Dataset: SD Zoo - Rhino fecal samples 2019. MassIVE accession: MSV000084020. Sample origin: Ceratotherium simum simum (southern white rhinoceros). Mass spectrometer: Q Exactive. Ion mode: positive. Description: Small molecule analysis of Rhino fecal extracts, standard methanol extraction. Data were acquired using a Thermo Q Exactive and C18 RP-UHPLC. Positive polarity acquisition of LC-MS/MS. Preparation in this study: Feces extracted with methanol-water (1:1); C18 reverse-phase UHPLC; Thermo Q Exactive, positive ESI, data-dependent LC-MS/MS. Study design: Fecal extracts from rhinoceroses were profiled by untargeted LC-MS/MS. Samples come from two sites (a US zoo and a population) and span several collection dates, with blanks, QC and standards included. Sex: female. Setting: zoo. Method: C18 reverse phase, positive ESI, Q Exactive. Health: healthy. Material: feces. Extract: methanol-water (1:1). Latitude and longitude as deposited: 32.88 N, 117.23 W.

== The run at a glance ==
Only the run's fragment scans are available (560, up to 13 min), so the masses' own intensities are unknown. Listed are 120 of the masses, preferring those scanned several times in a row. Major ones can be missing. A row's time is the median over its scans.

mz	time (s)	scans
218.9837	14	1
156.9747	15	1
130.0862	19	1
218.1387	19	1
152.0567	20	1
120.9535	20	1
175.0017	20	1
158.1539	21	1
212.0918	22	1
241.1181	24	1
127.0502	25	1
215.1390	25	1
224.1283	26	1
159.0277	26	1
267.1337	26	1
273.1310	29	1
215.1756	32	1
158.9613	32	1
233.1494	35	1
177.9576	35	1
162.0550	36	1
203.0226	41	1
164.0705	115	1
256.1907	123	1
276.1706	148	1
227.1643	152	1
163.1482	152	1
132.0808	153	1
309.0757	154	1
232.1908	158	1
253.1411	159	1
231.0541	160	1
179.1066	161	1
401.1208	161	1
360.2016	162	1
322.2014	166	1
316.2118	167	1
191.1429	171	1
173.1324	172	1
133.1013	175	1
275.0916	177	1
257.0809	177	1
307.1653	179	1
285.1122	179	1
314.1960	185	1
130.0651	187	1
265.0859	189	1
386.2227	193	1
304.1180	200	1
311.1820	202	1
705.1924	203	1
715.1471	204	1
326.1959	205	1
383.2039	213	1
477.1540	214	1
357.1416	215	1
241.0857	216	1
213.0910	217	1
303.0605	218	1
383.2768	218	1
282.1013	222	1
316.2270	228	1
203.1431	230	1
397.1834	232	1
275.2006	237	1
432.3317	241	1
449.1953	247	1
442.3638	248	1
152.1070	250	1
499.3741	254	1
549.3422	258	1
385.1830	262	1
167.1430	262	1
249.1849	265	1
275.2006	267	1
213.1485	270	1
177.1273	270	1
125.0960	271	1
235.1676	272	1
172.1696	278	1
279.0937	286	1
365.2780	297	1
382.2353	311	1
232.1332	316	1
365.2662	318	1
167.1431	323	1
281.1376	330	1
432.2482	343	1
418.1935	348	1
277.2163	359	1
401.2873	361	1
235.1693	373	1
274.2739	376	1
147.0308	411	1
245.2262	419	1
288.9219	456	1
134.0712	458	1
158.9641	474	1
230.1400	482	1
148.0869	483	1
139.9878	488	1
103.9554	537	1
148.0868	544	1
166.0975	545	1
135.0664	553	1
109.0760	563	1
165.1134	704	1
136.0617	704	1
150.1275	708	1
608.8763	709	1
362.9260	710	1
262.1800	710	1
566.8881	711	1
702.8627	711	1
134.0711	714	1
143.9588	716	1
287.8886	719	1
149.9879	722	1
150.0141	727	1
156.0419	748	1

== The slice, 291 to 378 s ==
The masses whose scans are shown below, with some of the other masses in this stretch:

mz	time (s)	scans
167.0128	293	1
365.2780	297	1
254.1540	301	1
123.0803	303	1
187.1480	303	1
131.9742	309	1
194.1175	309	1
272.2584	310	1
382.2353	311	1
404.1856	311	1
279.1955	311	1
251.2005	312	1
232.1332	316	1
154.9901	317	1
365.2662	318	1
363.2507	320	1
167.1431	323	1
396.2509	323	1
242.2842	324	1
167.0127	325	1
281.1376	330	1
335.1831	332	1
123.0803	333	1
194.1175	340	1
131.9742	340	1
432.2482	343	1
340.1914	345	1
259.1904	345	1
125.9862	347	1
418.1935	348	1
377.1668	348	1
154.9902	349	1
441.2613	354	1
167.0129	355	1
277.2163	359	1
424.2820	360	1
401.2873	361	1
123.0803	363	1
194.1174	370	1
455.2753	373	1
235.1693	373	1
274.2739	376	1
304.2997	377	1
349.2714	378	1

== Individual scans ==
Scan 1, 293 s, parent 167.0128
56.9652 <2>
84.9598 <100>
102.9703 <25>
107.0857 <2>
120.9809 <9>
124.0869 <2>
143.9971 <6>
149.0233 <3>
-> Reads as inorganic or metal-containing ion. (p = 0.80)

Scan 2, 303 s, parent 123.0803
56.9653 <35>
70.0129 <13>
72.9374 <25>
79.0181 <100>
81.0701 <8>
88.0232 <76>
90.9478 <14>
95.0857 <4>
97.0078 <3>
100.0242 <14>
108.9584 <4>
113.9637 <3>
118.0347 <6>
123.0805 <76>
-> Ion C8H11O+, likely [M+H]+ of C8H10O; structure open.

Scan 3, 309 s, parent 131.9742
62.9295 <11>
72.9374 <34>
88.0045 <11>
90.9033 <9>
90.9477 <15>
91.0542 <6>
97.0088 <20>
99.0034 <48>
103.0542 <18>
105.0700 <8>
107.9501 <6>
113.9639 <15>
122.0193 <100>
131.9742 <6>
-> Reads as inorganic or metal-containing ion. (p = 0.80)

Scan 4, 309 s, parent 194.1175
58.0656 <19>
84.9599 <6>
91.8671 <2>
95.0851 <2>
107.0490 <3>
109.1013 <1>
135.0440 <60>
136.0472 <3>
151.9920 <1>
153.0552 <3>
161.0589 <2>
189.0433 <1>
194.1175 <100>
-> [M]+ of C11H16NO2; best candidate, uncertain: (4-carboxyphenyl)methyl-trimethylazanium, C[N+](C)(C)Cc1ccc(C(=O)O)cc1. (p = 0.56).
Chance of each structure for C11H16NO2 [M]+:
(4-carboxyphenyl)methyl-trimethylazanium, C[N+](C)(C)Cc1ccc(C(=O)O)cc1: 56%
(3-carboxyphenyl)methyl-trimethylazanium, C[N+](C)(C)Cc1cccc(C(=O)O)c1: 6%
other: 38%
Peak assignments:
m/z 58.0656 C3H8N+
m/z 107.0490 C7H7O+ (C4H9NO lost)
m/z 135.0440 C8H7O2+ (C3H9N lost)
m/z 194.1175 C11H16NO2+ precursor

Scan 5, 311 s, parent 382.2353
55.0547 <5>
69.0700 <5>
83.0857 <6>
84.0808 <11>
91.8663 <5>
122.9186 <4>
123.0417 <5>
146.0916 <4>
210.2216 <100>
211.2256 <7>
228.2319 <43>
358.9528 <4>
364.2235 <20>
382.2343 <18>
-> Tentative composition C17H37NO6P+. (p = 0.66).
Peak assignments:
m/z 55.0547 C4H7+
m/z 69.0700 C5H9+
m/z 83.0857 C6H11+
m/z 84.0808 C5H10N+
m/z 210.2216 C14H28N+
m/z 228.2319 C14H30NO+
m/z 382.2343 C17H37NO6P+ precursor

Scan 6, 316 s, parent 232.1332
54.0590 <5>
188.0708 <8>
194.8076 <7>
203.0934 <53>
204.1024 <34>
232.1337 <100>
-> [M+H]+ of C14H17NO2, probably 7-Diethylamino-4-methylcoumarin, CCN(CC)c1ccc2c(C)cc(=O)oc2c1. (p = 0.85).
Chance of each structure for C14H17NO2 [M+H]+:
7-Diethylamino-4-methylcoumarin, CCN(CC)c1ccc2c(C)cc(=O)oc2c1: 85%
other: 15%
Peak assignments:
m/z 188.0708 C11H10NO2+ (C3H8 lost)
m/z 203.0934 C12H13NO2+•
m/z 204.1024 C12H14NO2+ (C2H4 lost)
m/z 232.1337 C14H18NO2+ precursor

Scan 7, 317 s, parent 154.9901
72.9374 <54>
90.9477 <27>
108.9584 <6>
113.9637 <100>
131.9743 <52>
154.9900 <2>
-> Reads as inorganic or metal-containing ion. (p = 0.80)

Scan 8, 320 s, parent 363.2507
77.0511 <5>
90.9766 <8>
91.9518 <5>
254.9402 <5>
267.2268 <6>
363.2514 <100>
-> Tentative composition C20H36NaO4+.

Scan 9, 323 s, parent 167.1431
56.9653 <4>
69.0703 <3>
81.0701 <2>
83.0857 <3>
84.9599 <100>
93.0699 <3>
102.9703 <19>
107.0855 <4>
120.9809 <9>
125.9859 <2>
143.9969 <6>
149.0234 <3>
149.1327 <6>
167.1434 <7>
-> Ion formula C11H19O+; adduct and structure open. Much of the strong signal is not assigned to this ion.

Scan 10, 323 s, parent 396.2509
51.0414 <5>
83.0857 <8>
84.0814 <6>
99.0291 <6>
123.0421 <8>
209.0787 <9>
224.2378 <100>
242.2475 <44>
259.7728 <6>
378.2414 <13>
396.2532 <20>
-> Ion C18H39NO6P+, likely [M+H]+ of C18H38NO6P; structure open. (p = 0.79).
Peak assignments:
m/z 83.0857 C6H11+
m/z 84.0814 C5H10N+
m/z 224.2378 C15H30N+
m/z 242.2475 C15H32NO+
m/z 378.2414 C18H37NO5P+ (H2O lost)
m/z 396.2532 C18H39NO6P+ precursor

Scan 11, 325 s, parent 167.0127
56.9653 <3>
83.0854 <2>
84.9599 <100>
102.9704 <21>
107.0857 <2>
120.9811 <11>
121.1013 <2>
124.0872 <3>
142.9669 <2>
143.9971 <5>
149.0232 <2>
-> Reads as inorganic or metal-containing ion. (p = 0.80)

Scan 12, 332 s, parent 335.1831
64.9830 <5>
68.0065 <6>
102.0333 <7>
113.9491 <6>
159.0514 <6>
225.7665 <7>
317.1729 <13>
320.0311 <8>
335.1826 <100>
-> Tentative composition C17H28NaO5+. This scan alone may not settle the call.

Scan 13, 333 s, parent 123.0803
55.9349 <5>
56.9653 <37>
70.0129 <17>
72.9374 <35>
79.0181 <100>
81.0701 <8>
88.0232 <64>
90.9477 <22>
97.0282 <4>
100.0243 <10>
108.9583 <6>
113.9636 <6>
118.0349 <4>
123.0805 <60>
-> Ion C8H11O+, likely [M+H]+ of C8H10O; structure open. Much of the strong signal is not assigned to this ion.

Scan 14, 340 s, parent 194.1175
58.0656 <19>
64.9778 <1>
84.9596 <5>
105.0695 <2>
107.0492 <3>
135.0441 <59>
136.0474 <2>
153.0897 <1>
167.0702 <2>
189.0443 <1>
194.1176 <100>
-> [M]+ of C11H16NO2; best candidate, uncertain: (4-carboxyphenyl)methyl-trimethylazanium, C[N+](C)(C)Cc1ccc(C(=O)O)cc1. (p = 0.57).
Chance of each structure for C11H16NO2 [M]+:
(4-carboxyphenyl)methyl-trimethylazanium, C[N+](C)(C)Cc1ccc(C(=O)O)cc1: 57%
(3-carboxyphenyl)methyl-trimethylazanium, C[N+](C)(C)Cc1cccc(C(=O)O)c1: 6%
other: 37%
Peak assignments:
m/z 58.0656 C3H8N+
m/z 107.0492 C7H7O+ (C4H9NO lost)
m/z 135.0441 C8H7O2+ (C3H9N lost)
m/z 194.1176 C11H16NO2+ precursor

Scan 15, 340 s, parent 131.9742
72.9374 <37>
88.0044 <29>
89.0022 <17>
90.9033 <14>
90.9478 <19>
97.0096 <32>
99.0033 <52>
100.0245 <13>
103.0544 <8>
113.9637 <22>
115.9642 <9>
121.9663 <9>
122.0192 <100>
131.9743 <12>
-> Reads as inorganic or metal-containing ion. (p = 0.80)

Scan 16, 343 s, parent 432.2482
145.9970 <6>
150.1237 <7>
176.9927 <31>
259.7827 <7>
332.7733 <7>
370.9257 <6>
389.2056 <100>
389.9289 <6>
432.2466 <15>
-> Probably LPE O-14:1, C19H40NO6P, as [M+Na]+. (p = 0.86).
Peak assignments:
m/z 145.9970 C2H6NNaO3P+
m/z 176.9927 C3H7NaO5P+
m/z 389.2056 C17H35NaO6P+ (C2H5N lost)
m/z 432.2466 C19H40NNaO6P+ precursor

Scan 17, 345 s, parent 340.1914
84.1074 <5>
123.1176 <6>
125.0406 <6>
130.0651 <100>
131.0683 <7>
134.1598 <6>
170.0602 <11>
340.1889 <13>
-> By mass alone: 130.0651 C9H8N+. Often a marker: 130.0651 (indole methylene); isomers are possible. Ranked ion formulas (unconfirmed): C21H26NO3+ 0.33.

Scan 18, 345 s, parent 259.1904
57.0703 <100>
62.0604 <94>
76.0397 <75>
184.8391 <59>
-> Ion C14H27O4+, likely [M+H]+ of C14H26O4; structure open.

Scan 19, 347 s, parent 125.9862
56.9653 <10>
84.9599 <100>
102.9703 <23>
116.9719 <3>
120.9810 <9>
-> Likely calcium adduct ion: CaC3H4NO2+. (p = 0.65)

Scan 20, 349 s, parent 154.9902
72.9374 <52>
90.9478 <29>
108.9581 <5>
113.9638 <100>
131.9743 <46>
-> Reads as inorganic or metal-containing ion. (p = 0.80)

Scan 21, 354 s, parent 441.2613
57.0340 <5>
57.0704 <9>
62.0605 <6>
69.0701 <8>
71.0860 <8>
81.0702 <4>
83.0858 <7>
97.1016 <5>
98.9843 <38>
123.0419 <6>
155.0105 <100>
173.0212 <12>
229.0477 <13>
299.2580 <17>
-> Tentatively the lipid LPG O-14:1 (C20H41O8P, [M+H]+). (p = 0.64).
Peak assignments:
m/z 57.0340 C3H5O+
m/z 57.0704 C4H9+
m/z 69.0701 C5H9+
m/z 71.0860 C5H11+
m/z 83.0858 C6H11+
m/z 97.1016 C7H13+
m/z 98.9843 H4O4P+
m/z 155.0105 C3H8O5P+
m/z 173.0212 C3H10O6P+
m/z 229.0477 C6H14O7P+
m/z 299.2580 C18H35O3+

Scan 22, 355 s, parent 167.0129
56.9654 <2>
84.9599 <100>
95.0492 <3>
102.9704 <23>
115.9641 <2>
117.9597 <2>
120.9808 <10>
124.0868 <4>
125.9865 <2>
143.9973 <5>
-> Reads as inorganic or metal-containing ion. (p = 0.80)

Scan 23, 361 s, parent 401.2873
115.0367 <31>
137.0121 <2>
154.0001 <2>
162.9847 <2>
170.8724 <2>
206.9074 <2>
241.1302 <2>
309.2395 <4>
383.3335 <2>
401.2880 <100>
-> Tentative composition C20H42NaO6+. This spectrum alone may not be enough to confirm it. (p = 0.64).
Peak assignments:
m/z 115.0367 C3H8NaO3+
m/z 309.2395 C17H34NaO3+ (C3H8O3 lost)
m/z 401.2880 C20H42NaO6+ precursor

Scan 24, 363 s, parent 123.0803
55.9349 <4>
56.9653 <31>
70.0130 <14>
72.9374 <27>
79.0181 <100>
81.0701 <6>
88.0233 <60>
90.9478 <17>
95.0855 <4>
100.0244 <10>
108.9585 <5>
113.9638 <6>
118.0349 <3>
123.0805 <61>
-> Ion C8H11O+, likely [M+H]+ of C8H10O; structure open.

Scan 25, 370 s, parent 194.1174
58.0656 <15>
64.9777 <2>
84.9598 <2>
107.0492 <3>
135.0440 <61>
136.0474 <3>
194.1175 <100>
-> [M]+ of C11H16NO2; best candidate, uncertain: (4-carboxyphenyl)methyl-trimethylazanium, C[N+](C)(C)Cc1ccc(C(=O)O)cc1. (p = 0.58).
Chance of each structure for C11H16NO2 [M]+:
(4-carboxyphenyl)methyl-trimethylazanium, C[N+](C)(C)Cc1ccc(C(=O)O)cc1: 58%
(3-carboxyphenyl)methyl-trimethylazanium, C[N+](C)(C)Cc1cccc(C(=O)O)c1: 6%
other: 36%
Peak assignments:
m/z 58.0656 C3H8N+
m/z 107.0492 C7H7O+ (C4H9NO lost)
m/z 135.0440 C8H7O2+ (C3H9N lost)
m/z 194.1175 C11H16NO2+ precursor

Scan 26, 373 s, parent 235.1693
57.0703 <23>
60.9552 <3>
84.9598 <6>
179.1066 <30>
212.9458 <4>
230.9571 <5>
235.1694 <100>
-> [M+H]+ of C15H22O2, probably 3,5-Ditert-butyl-4-hydroxybenzaldehyde, CC(C)(C)c1cc(C=O)cc(C(C)(C)C)c1O. (p = 0.76).
Chance of each structure for C15H22O2 [M+H]+:
3,5-Ditert-butyl-4-hydroxybenzaldehyde, CC(C)(C)c1cc(C=O)cc(C(C)(C)C)c1O: 76%
3,5-Di-tert-butylsalicylaldehyde, CC(C)(C)c1cc(C=O)c(O)c(C(C)(C)C)c1: 11%
other: 13%
Peak assignments:
m/z 57.0703 C4H9+
m/z 179.1066 C11H15O2+ (C4H8 lost)
m/z 235.1694 C15H23O2+ precursor

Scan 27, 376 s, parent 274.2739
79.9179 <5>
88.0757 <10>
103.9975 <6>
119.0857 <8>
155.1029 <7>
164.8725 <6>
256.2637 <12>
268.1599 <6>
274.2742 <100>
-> Ion formula C16H36NO2+; adduct and structure open.

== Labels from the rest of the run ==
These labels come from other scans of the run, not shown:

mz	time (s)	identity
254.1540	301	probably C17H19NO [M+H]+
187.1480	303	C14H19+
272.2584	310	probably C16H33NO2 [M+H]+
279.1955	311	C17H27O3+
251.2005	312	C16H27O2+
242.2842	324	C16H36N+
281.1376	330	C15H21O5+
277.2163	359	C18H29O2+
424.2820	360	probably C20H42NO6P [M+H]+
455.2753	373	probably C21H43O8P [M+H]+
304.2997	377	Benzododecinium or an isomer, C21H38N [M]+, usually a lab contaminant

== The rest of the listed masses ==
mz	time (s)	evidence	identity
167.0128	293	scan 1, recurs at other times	probably an inorganic or metal-containing ion (perhaps background, or a peak's tail)
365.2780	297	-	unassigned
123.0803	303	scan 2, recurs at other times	probably C8H10O [M+H]+ (perhaps background, or a peak's tail)
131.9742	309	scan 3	probably an inorganic or metal-containing ion
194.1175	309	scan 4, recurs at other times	tentatively (4-carboxyphenyl)methyl-trimethylazanium, C11H16NO2 [M]+, usually a lab contaminant (perhaps background, or a peak's tail)
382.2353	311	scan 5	tentatively C17H37NO6P+
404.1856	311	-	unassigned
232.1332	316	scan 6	likely 7-Diethylamino-4-methylcoumarin, C14H17NO2 [M+H]+, usually a lab contaminant
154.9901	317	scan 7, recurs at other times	probably an inorganic or metal-containing ion (perhaps background, or a peak's tail)
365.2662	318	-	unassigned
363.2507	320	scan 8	tentatively C20H36NaO4+
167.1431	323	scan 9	probably C11H19O+ (the spectrum may be mixed)
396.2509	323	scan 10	probably C18H38NO6P [M+H]+
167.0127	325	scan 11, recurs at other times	probably an inorganic or metal-containing ion (perhaps background, or a peak's tail)
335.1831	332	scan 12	tentatively C17H28NaO5+
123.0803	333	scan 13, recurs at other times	probably C8H10O [M+H]+ (the spectrum may be mixed) (perhaps background, or a peak's tail)
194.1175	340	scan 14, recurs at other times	tentatively (4-carboxyphenyl)methyl-trimethylazanium, C11H16NO2 [M]+, usually a lab contaminant (perhaps background, or a peak's tail)
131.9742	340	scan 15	probably an inorganic or metal-containing ion
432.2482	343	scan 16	likely LPE O-14:1, C19H40NO6P [M+Na]+
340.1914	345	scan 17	unassigned
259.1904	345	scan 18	probably C14H26O4 [M+H]+
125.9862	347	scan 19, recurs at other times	probably a calcium adduct ion (perhaps background, or a peak's tail)
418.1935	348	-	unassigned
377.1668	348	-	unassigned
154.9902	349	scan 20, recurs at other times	probably an inorganic or metal-containing ion (perhaps background, or a peak's tail)
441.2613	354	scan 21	tentatively LPG O-14:1, C20H41O8P [M+H]+
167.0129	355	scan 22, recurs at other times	probably an inorganic or metal-containing ion (perhaps background, or a peak's tail)
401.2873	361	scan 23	tentatively C20H42NaO6+
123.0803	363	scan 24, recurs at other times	probably C8H10O [M+H]+ (perhaps background, or a peak's tail)
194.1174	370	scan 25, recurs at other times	tentatively (4-carboxyphenyl)methyl-trimethylazanium, C11H16NO2 [M]+, usually a lab contaminant (perhaps background, or a peak's tail)
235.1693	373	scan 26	likely 3,5-Ditert-butyl-4-hydroxybenzaldehyde, C15H22O2 [M+H]+, usually a lab contaminant
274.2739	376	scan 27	probably C16H36NO2+
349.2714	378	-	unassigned